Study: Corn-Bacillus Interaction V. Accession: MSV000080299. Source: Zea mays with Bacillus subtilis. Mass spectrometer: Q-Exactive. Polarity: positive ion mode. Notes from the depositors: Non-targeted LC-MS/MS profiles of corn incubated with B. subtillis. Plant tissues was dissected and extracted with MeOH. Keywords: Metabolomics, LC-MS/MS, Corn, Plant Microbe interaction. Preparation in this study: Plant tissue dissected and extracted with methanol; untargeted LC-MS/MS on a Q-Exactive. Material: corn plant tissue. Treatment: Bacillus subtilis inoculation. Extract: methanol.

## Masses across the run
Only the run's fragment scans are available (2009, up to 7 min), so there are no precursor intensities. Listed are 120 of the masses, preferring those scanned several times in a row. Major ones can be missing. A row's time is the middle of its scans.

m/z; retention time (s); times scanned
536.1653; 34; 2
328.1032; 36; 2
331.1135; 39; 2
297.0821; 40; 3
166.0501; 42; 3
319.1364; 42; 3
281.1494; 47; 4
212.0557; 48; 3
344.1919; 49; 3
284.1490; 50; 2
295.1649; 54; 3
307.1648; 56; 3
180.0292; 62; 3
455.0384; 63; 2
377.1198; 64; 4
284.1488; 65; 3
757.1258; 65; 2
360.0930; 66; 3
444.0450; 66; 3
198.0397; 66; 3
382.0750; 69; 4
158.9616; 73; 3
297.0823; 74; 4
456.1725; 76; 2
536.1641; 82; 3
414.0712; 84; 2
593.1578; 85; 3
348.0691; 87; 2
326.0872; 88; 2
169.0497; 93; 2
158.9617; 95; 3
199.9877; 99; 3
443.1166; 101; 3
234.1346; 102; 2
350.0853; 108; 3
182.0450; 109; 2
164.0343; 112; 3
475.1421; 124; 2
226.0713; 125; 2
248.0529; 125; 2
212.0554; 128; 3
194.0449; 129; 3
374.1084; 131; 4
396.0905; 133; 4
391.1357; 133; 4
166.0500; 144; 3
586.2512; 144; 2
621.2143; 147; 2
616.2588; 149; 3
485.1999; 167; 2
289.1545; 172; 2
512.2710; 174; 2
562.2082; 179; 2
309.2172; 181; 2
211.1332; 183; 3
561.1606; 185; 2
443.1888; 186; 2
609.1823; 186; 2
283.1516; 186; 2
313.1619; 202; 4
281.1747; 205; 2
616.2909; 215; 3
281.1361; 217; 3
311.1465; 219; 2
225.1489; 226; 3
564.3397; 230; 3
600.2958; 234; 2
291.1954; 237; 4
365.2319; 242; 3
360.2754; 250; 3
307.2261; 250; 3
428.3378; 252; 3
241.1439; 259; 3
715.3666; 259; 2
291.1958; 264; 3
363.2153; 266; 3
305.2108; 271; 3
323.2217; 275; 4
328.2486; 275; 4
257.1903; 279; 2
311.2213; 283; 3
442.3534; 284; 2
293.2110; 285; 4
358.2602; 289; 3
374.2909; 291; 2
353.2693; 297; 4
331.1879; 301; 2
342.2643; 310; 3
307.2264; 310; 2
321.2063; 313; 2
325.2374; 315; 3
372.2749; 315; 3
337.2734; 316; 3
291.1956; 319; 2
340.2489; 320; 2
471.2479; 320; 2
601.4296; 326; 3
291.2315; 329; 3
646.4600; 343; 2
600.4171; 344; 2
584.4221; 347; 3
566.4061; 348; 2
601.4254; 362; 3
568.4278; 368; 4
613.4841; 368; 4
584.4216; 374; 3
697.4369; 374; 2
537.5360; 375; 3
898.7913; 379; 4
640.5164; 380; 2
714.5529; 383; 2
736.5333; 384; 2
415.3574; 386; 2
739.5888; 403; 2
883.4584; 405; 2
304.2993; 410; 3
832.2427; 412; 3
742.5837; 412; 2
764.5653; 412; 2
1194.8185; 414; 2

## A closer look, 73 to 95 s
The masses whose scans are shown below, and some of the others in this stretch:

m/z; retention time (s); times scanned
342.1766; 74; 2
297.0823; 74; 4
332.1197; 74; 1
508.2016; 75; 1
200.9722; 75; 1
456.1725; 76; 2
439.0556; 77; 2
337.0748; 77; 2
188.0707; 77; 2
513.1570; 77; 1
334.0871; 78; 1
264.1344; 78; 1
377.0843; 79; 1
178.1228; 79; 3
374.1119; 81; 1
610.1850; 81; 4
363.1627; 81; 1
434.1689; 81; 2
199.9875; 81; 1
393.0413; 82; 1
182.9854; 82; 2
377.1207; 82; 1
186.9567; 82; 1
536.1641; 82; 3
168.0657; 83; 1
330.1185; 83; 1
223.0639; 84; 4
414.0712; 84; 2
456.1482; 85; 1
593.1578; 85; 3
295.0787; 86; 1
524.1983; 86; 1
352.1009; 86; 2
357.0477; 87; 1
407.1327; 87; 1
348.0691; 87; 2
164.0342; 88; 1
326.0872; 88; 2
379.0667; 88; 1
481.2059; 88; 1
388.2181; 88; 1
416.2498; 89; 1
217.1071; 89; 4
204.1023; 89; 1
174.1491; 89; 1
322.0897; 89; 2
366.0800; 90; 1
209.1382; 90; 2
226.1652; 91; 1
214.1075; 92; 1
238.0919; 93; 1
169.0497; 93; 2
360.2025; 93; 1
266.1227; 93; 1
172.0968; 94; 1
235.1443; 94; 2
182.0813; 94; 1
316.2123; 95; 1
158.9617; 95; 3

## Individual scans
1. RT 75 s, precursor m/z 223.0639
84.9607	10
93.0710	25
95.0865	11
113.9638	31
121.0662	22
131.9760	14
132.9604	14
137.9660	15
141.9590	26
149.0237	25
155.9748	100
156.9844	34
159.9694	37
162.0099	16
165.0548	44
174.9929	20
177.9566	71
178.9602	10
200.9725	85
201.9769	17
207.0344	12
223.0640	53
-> Fragments with one fitting formula: 95.0865 C7H11+.

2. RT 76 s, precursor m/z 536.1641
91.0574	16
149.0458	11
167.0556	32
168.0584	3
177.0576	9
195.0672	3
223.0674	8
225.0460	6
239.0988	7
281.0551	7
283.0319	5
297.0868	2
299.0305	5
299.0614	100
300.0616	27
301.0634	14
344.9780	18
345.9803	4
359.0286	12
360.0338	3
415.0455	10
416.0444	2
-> Likely siloxane background ion. Estimated probability 0.95.

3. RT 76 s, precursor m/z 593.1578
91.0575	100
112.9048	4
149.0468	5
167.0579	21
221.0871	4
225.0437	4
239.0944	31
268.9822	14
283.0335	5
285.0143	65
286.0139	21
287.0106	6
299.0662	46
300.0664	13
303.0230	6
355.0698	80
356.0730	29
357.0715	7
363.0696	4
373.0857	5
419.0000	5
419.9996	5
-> Likely siloxane background ion. Estimated probability 0.95.

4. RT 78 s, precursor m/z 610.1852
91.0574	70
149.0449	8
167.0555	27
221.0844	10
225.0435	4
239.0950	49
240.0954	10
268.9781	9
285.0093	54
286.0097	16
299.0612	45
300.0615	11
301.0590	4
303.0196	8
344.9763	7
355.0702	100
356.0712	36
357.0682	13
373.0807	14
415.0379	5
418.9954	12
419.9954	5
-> Likely siloxane background ion. Estimated probability 0.95.

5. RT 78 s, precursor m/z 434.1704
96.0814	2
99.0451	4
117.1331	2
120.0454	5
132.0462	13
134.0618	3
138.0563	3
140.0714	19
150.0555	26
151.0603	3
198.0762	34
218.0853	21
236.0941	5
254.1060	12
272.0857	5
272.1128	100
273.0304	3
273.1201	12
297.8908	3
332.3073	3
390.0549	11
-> Losses from the precursor: C6H12O6 to 254.1060. Fragments with one fitting formula: 140.0714 C7H10NO2+.

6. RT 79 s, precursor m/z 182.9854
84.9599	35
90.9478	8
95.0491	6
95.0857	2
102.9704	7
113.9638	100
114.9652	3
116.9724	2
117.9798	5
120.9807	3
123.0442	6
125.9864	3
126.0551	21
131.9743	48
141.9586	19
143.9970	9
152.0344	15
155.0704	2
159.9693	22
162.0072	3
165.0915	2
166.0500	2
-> Likely inorganic or metal-containing ion. Estimated probability 0.80.

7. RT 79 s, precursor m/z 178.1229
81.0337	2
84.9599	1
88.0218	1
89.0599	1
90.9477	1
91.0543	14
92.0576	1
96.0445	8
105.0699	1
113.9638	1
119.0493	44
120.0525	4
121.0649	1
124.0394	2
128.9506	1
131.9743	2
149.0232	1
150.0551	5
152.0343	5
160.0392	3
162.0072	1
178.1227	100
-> Ion C11H16NO+, likely [M+H]+ of C11H15NO; structure open. A better scan would help confirm this. Estimated probability 0.91.
Peak formulas, by exact mass:
91.0543 = C7H7+ (loss of C4H9NO)
96.0445 = C5H6NO+ (loss of C6H10)
119.0493 = C8H7O+ (loss of C3H9N)
178.1227 = C11H16NO+ precursor

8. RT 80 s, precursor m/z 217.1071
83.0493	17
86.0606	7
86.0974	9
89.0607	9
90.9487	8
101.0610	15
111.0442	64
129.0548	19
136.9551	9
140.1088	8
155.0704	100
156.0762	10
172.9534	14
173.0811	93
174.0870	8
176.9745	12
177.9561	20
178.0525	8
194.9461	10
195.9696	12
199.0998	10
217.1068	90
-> Ion formula probably C10H17O5+. The call may need more than this one scan. Estimated probability 0.84.
Peak formulas, by exact mass:
83.0493 = C5H7O+ (loss of C5H10O4)
89.0607 = C4H9O2+ (loss of C6H8O3)
111.0442 = C6H7O2+ (loss of C4H10O3)
129.0548 = C6H9O3+ (loss of C4H8O2)
155.0704 = C8H11O3+ (loss of C2H6O2)
173.0811 = C8H13O4+ (loss of C2H4O)
217.1068 = C10H17O5+ precursor
Ranked candidates for C10H16O5 [M+H]+:
Lactone G (AA-DEG), O=C1CCCCC(=O)OCCOCCO1, p=45%
something else, p=55%

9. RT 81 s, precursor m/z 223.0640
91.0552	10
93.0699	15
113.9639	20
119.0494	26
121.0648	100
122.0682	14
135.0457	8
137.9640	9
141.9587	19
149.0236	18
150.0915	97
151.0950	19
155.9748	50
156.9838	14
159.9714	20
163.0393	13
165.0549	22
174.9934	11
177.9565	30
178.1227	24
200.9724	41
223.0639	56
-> Fragments with one fitting formula: 93.0699 C7H9+, 91.0552 C7H7+.

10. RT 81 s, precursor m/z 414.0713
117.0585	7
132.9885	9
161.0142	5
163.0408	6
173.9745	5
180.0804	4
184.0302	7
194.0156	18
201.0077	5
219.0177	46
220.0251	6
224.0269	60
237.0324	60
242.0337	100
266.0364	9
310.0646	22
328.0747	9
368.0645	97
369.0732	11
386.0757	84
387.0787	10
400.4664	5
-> Losses from the precursor: CO to 386.0757, CH2O2 to 368.0645. Formula candidates: C19H16ClF3NO4+, score 0.45.

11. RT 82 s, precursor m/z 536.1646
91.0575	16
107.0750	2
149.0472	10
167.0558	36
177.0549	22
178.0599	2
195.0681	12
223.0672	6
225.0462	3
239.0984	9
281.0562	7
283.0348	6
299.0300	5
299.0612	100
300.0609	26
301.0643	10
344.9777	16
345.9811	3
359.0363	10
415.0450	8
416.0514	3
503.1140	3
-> Likely siloxane background ion. Estimated probability 0.95.

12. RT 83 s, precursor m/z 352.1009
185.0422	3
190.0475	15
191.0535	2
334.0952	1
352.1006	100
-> Ion C14H19NNaO8+, likely [M+Na]+ of C14H19NO8; structure open. Estimated probability 0.71.
Peak formulas, by exact mass:
185.0422 = C6H10NaO5+ (loss of C8H9NO3)
190.0475 = C8H9NNaO3+ (loss of C6H10O5)
352.1006 = C14H19NNaO8+ precursor
Ranked candidates for C14H19NO8 [M+Na]+:
Lithospermoside, N#CC=C1C=CC(O)C(O)C1OC1OC(CO)C(O)C(O)C1O, p=10%
something else, p=90%

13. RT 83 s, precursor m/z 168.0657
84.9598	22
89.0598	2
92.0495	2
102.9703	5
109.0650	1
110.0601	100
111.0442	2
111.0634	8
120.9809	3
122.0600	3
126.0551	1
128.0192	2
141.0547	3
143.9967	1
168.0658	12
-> Ion C8H10NO3+, likely [M+H]+ of C8H9NO3; structure open. Estimated probability 0.99.
Peak formulas, by exact mass:
110.0601 = C6H8NO+ (loss of C2H2O2)
168.0658 = C8H10NO3+ precursor

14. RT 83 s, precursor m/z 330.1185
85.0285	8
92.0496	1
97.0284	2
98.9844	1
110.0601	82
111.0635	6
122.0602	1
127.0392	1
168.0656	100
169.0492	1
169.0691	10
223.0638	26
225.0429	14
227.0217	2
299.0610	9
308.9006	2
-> Elutes with scan 12, and together they fit one molecule, C14H19NO8, as [M+Na]+ there and [M+H]+ here. So this ion is probably C14H20NO8+.
Peak formulas, by exact mass:
85.0285 = C4H5O2+
110.0601 = C6H8NO+
168.0656 = C8H10NO3+ (loss of C6H10O5)
225.0429 = C13H7NO3+•
Ranked candidates for C14H19NO8 [M+H]+:
O=C(CO)Nc1ccccc1OC1OC(CO)C(O)C(O)C1O (in silico), p=17%
O=C(CO)Nc1ccc(OC2OC(CO)C(O)C(O)C2O)cc1 (in silico), p=3%
something else, p=80%

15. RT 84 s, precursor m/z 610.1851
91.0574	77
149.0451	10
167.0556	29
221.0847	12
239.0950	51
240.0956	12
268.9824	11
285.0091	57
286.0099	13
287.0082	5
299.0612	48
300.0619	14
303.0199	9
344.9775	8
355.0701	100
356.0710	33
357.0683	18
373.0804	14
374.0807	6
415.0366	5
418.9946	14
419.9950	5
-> Likely siloxane background ion. Estimated probability 0.95.

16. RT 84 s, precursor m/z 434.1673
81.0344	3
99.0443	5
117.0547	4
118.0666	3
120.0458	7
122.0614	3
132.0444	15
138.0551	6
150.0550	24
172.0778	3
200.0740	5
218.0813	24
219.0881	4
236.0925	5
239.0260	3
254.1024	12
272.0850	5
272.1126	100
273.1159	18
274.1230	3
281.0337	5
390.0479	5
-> Ion C18H28NO11+, likely [M+H]+ of C18H27NO11; structure open. Estimated probability 1.00.
Peak formulas, by exact mass:
99.0443 = C5H7O2+
117.0547 = C5H9O3+
132.0444 = C8H6NO+
138.0551 = C7H8NO2+
150.0550 = C8H8NO2+
218.0813 = C12H12NO3+
236.0925 = C12H14NO4+ (loss of C6H14O7)
254.1024 = C12H16NO5+ (loss of C6H12O6)
272.1126 = C12H18NO6+ (loss of C6H10O5)
Ranked candidates for C18H27NO11 [M+H]+:
O=C(O)c1ccccc1NCC(O)C(OC1OC(CO)C(O)C(O)C1O)C(O)CO (in silico), p=11%
O=C(O)c1ccccc1NCC(O)C(O)C(O)COC1OC(CO)C(O)C(O)C1O (in silico), p=6%
O=C(O)c1ccccc1NCC(O)C(O)C(CO)OC1OC(CO)C(O)C(O)C1O (in silico), p=3%
something else, p=80%

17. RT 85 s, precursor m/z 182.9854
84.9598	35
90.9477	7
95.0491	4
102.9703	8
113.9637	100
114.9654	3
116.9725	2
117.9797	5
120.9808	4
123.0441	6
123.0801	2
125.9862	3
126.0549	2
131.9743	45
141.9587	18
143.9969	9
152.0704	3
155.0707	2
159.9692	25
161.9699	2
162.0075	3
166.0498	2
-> Likely inorganic or metal-containing ion. Estimated probability 0.80.

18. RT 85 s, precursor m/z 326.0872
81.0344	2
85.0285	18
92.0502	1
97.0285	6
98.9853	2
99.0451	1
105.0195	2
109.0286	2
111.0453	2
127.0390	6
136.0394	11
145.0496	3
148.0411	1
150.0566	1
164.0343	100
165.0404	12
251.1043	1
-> Ion C14H16NO8+, likely [M+H]+ of C14H15NO8; structure open. Estimated probability 0.94.
Peak formulas, by exact mass:
85.0285 = C4H5O2+
97.0285 = C5H5O2+
127.0390 = C6H7O3+ (loss of C8H9NO5)
136.0394 = C7H6NO2+ (loss of C7H10O6)
164.0343 = C8H6NO3+ (loss of C6H10O5)
Ranked candidates:
DIBOA + O-Hex, O=C1C(OC2OC(CO)C(O)C(O)C2O)Oc2ccccc2N1O as [M+H-H2O]+, p=6%
O=C1Nc2c(OC3OC(CO)C(O)C(O)C3O)cccc2C1=O as [M+H]+ (in silico), p=4%
O=C1Nc2ccc(OC3OC(CO)C(O)C(O)C3O)cc2C1=O as [M+H]+ (in silico), p=3%
something else, p=87%

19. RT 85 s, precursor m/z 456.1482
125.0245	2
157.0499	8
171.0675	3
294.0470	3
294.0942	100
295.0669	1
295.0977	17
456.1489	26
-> Elutes with scan 16, and the two masses fit one molecule, C18H27NO11, as [M+H]+ there and [M+Na]+ here. That would make the ion C18H27NNaO11+.
Peak formulas, by exact mass:
157.0499 = C7H9O4+
294.0942 = C12H17NNaO6+ (loss of C6H10O5)
456.1489 = C18H27NNaO11+ precursor

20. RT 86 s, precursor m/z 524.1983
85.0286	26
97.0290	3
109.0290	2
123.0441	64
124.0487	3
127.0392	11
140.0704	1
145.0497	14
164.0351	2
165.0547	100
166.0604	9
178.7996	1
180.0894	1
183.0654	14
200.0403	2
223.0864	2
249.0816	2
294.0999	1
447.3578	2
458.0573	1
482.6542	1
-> Ion C21H34NO14+, likely [M+NH4]+ of C21H30O14; structure open. Estimated probability 0.99. Likely class: Organooxygen compounds.
Peak formulas, by exact mass:
85.0286 = C4H5O2+
123.0441 = C7H7O2+
127.0392 = C6H7O3+
145.0497 = C6H9O4+
165.0547 = C9H9O3+
183.0654 = C9H11O4+
Ranked candidates for C21H30O14 [M+NH4]+:
Perseitol Heptaacetate, CC(=O)OCC(OC(C)=O)C(OC(C)=O)C(OC(C)=O)C(OC(C)=O)C(COC(C)=O)OC(C)=O, p=14%
something else, p=86%

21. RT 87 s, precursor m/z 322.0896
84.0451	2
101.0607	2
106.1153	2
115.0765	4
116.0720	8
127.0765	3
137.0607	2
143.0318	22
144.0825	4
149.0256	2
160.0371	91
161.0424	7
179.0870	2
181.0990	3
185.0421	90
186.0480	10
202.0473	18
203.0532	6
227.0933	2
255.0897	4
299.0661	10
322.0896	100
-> Ion C13H17NNaO7+, likely [M+Na]+ of C13H17NO7; structure open. Estimated probability 0.97.
Peak formulas, by exact mass:
115.0765 = C6H11O2+
143.0318 = C4H8NaO4+ (loss of C9H9NO3)
160.0371 = C7H7NNaO2+ (loss of C6H10O5)
185.0421 = C6H10NaO5+ (loss of C7H7NO2)
202.0473 = C9H9NNaO3+ (loss of C4H8O4)
322.0896 = C13H17NNaO7+ precursor
Ranked candidates for C13H17NO7 [M+Na]+:
anthraniloyl-O-glucose, Nc1ccccc1C(=O)OC1OC(CO)C(O)C(O)C1O, p=36%
O=C(O)c1ccccc1NC1OC(CO)C(O)C(O)C1O, p=7%
something else, p=57%

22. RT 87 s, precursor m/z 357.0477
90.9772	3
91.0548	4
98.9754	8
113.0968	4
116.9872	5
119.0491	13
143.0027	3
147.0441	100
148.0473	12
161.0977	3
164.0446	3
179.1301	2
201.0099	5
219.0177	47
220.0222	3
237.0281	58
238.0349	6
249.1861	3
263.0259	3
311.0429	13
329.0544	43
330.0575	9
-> Losses from the precursor: CO to 329.0544, CH2O2 to 311.0429.

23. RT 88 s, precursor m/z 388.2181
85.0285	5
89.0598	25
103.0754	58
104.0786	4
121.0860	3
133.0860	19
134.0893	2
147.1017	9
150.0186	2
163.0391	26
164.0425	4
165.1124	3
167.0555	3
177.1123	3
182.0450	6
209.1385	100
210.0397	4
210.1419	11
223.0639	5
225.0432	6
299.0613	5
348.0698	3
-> Ion C15H34NO10+, likely [M+NH4]+ of C15H30O10; structure open. Estimated probability 0.99. Likely class: Organooxygen compounds.
Peak formulas, by exact mass:
85.0285 = C4H5O2+
89.0598 = C4H9O2+
103.0754 = C5H11O2+
133.0860 = C6H13O3+
147.1017 = C7H15O3+
163.0391 = C9H7O3+
182.0450 = C8H8NO4+
209.1385 = C9H21O5+ (loss of C6H13NO5)
Ranked candidates for C15H30O10 [M+NH4]+:
COCCOCCOCCOCCOC1OC(CO)C(O)C(O)C1O (in silico), p=22%
something else, p=78%

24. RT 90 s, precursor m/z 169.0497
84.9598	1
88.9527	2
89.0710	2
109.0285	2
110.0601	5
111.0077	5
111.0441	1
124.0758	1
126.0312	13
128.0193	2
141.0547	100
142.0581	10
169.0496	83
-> Ion formula C8H9O4+; adduct and structure open. Estimated probability 1.00. Likely class: Organooxygen compounds.
Peak formulas, by exact mass:
111.0077 = C5H3O3+ (loss of C3H6O)
126.0312 = C6H6O3+•
141.0547 = C7H9O3+ (loss of CO)
169.0496 = C8H9O4+ precursor

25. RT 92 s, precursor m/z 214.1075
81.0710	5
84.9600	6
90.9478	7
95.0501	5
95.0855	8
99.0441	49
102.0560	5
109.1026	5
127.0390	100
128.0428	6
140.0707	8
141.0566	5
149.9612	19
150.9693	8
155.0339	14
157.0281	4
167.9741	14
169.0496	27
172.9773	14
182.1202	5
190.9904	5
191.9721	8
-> Ion formula C10H16NO4+; adduct and structure open. Estimated probability 0.98.
Peak formulas, by exact mass:
95.0501 = C6H7O+ (loss of C4H9NO3)
95.0855 = C7H11+ (loss of C3H5NO4)
99.0441 = C5H7O2+ (loss of C5H9NO2)
102.0560 = C4H8NO2+ (loss of C6H8O2)
127.0390 = C6H7O3+ (loss of C4H9NO)
140.0707 = C7H10NO2+ (loss of C3H6O2)
155.0339 = C7H7O4+ (loss of C3H9N)
169.0496 = C8H9O4+ (loss of C2H7N)

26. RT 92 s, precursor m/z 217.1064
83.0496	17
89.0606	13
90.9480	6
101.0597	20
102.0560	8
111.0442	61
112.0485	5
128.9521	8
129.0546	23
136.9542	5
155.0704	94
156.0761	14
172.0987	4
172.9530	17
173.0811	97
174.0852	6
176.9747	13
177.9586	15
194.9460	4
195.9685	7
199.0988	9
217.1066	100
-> Tentatively Lactone G (AA-DEG), O=C1CCCCC(=O)OCCOCCO1 (C10H16O5, [M+H]+). Estimated probability 0.60.
Peak formulas, by exact mass:
83.0496 = C5H7O+ (loss of C5H10O4)
89.0606 = C4H9O2+ (loss of C6H8O3)
101.0597 = C5H9O2+ (loss of C5H8O3)
111.0442 = C6H7O2+ (loss of C4H10O3)
129.0546 = C6H9O3+ (loss of C4H8O2)
155.0704 = C8H11O3+ (loss of C2H6O2)
173.0811 = C8H13O4+ (loss of C2H4O)
217.1066 = C10H17O5+ precursor
Ranked candidates for C10H16O5 [M+H]+:
Lactone G (AA-DEG), O=C1CCCCC(=O)OCCOCCO1, p=60%
something else, p=40%

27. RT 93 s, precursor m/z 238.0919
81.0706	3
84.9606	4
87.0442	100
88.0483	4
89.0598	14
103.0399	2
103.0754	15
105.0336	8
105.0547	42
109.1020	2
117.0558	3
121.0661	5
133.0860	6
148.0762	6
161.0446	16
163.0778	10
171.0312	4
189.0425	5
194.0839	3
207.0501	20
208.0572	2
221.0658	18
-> Ion C8H16NO7+, likely [M+NH4]+ of C8H12O7; structure open. Estimated probability 0.73.
Peak formulas, by exact mass:
87.0442 = C4H7O2+ (loss of C4H9NO5)
89.0598 = C4H9O2+ (loss of C4H7NO5)
103.0754 = C5H11O2+ (loss of C3H5NO5)
105.0336 = C7H5O+
105.0547 = C4H9O3+ (loss of C4H7NO4)
133.0860 = C6H13O3+ (loss of C2H3NO4)
161.0446 = C6H9O5+ (loss of C2H7NO2)
207.0501 = C7H11O7+ (loss of CH5N)
221.0658 = C8H13O7+ (loss of NH3)

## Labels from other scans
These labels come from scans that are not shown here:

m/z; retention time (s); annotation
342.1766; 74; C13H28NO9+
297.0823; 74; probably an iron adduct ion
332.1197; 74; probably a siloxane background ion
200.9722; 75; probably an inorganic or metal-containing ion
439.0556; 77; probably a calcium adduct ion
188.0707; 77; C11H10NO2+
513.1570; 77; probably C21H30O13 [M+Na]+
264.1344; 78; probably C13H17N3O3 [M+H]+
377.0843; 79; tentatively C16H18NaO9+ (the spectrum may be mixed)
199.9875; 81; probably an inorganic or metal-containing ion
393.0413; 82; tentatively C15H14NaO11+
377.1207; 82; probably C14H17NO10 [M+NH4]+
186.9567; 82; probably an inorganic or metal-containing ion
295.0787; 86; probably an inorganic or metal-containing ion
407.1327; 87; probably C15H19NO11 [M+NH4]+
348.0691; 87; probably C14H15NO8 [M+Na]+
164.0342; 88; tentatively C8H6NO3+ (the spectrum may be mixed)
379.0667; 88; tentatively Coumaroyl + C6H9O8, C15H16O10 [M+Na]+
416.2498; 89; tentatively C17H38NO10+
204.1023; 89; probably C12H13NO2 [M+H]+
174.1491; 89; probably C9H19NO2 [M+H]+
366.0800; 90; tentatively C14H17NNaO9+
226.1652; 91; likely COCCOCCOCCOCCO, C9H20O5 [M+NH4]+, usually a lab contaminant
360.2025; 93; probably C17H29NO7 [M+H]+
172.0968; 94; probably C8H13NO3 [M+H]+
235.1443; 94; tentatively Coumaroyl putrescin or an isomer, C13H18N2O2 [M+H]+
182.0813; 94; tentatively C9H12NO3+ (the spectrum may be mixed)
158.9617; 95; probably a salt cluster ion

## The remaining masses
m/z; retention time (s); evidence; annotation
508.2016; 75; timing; probably [M+NH4]+ of the molecule that gives 513.1570 (C21H30O13)
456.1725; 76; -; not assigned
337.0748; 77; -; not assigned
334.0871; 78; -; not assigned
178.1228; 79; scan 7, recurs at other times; probably C11H15NO [M+H]+ (perhaps background, or a peak's tail)
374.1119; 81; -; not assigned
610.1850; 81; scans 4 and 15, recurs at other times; probably a siloxane background ion (perhaps background, or a peak's tail)
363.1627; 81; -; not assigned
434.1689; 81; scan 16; probably C18H27NO11 [M+H]+
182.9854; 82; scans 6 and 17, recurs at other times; probably an inorganic or metal-containing ion (perhaps background, or a peak's tail)
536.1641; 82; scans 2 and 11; probably a siloxane background ion
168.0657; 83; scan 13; probably C8H9NO3 [M+H]+
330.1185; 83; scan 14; probably C14H19NO8 [M+H]+
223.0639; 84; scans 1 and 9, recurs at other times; not assigned (perhaps background, or a peak's tail)
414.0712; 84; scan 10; not assigned
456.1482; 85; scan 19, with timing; probably [M+Na]+ of the molecule that gives 434.1689 (C18H27NO11)
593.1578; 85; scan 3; probably a siloxane background ion
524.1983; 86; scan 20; probably C21H30O14 [M+NH4]+
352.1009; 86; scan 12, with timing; probably [M+Na]+ of the molecule that gives 330.1185 (C14H19NO8)
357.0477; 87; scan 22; not assigned
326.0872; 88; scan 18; probably C14H15NO8 [M+H]+
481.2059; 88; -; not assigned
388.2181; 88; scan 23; probably C15H30O10 [M+NH4]+
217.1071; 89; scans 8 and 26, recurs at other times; tentatively Lactone G (AA-DEG), C10H16O5 [M+H]+, usually a lab contaminant (perhaps background, or a peak's tail)
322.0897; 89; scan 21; probably C13H17NO7 [M+Na]+
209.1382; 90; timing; probably [M+H]+ of the molecule that gives 226.1652 (likely COCCOCCOCCOCCO), usually a lab contaminant
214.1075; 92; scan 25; C10H16NO4+
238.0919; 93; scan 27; probably C8H12O7 [M+NH4]+
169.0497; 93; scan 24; C8H9O4+
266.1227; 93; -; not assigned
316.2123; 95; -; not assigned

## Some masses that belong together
- At 77 s, 2 masses probably come from one molecule, C21H30O13: 513.1570 [M+Na]+ and 508.2016 [M+NH4]+.
- At 81 s, 2 masses probably come from one molecule, C18H27NO11: 434.1689 [M+H]+ and 456.1482 [M+Na]+.
- At 83 s, 2 masses probably come from one molecule, C14H19NO8: 330.1185 [M+H]+ and 352.1009 [M+Na]+.
- At 91 s, 2 masses probably come from one molecule, likely COCCOCCOCCOCCO (C9H20O5), usually a lab contaminant: 226.1652 [M+NH4]+ and 209.1382 [M+H]+.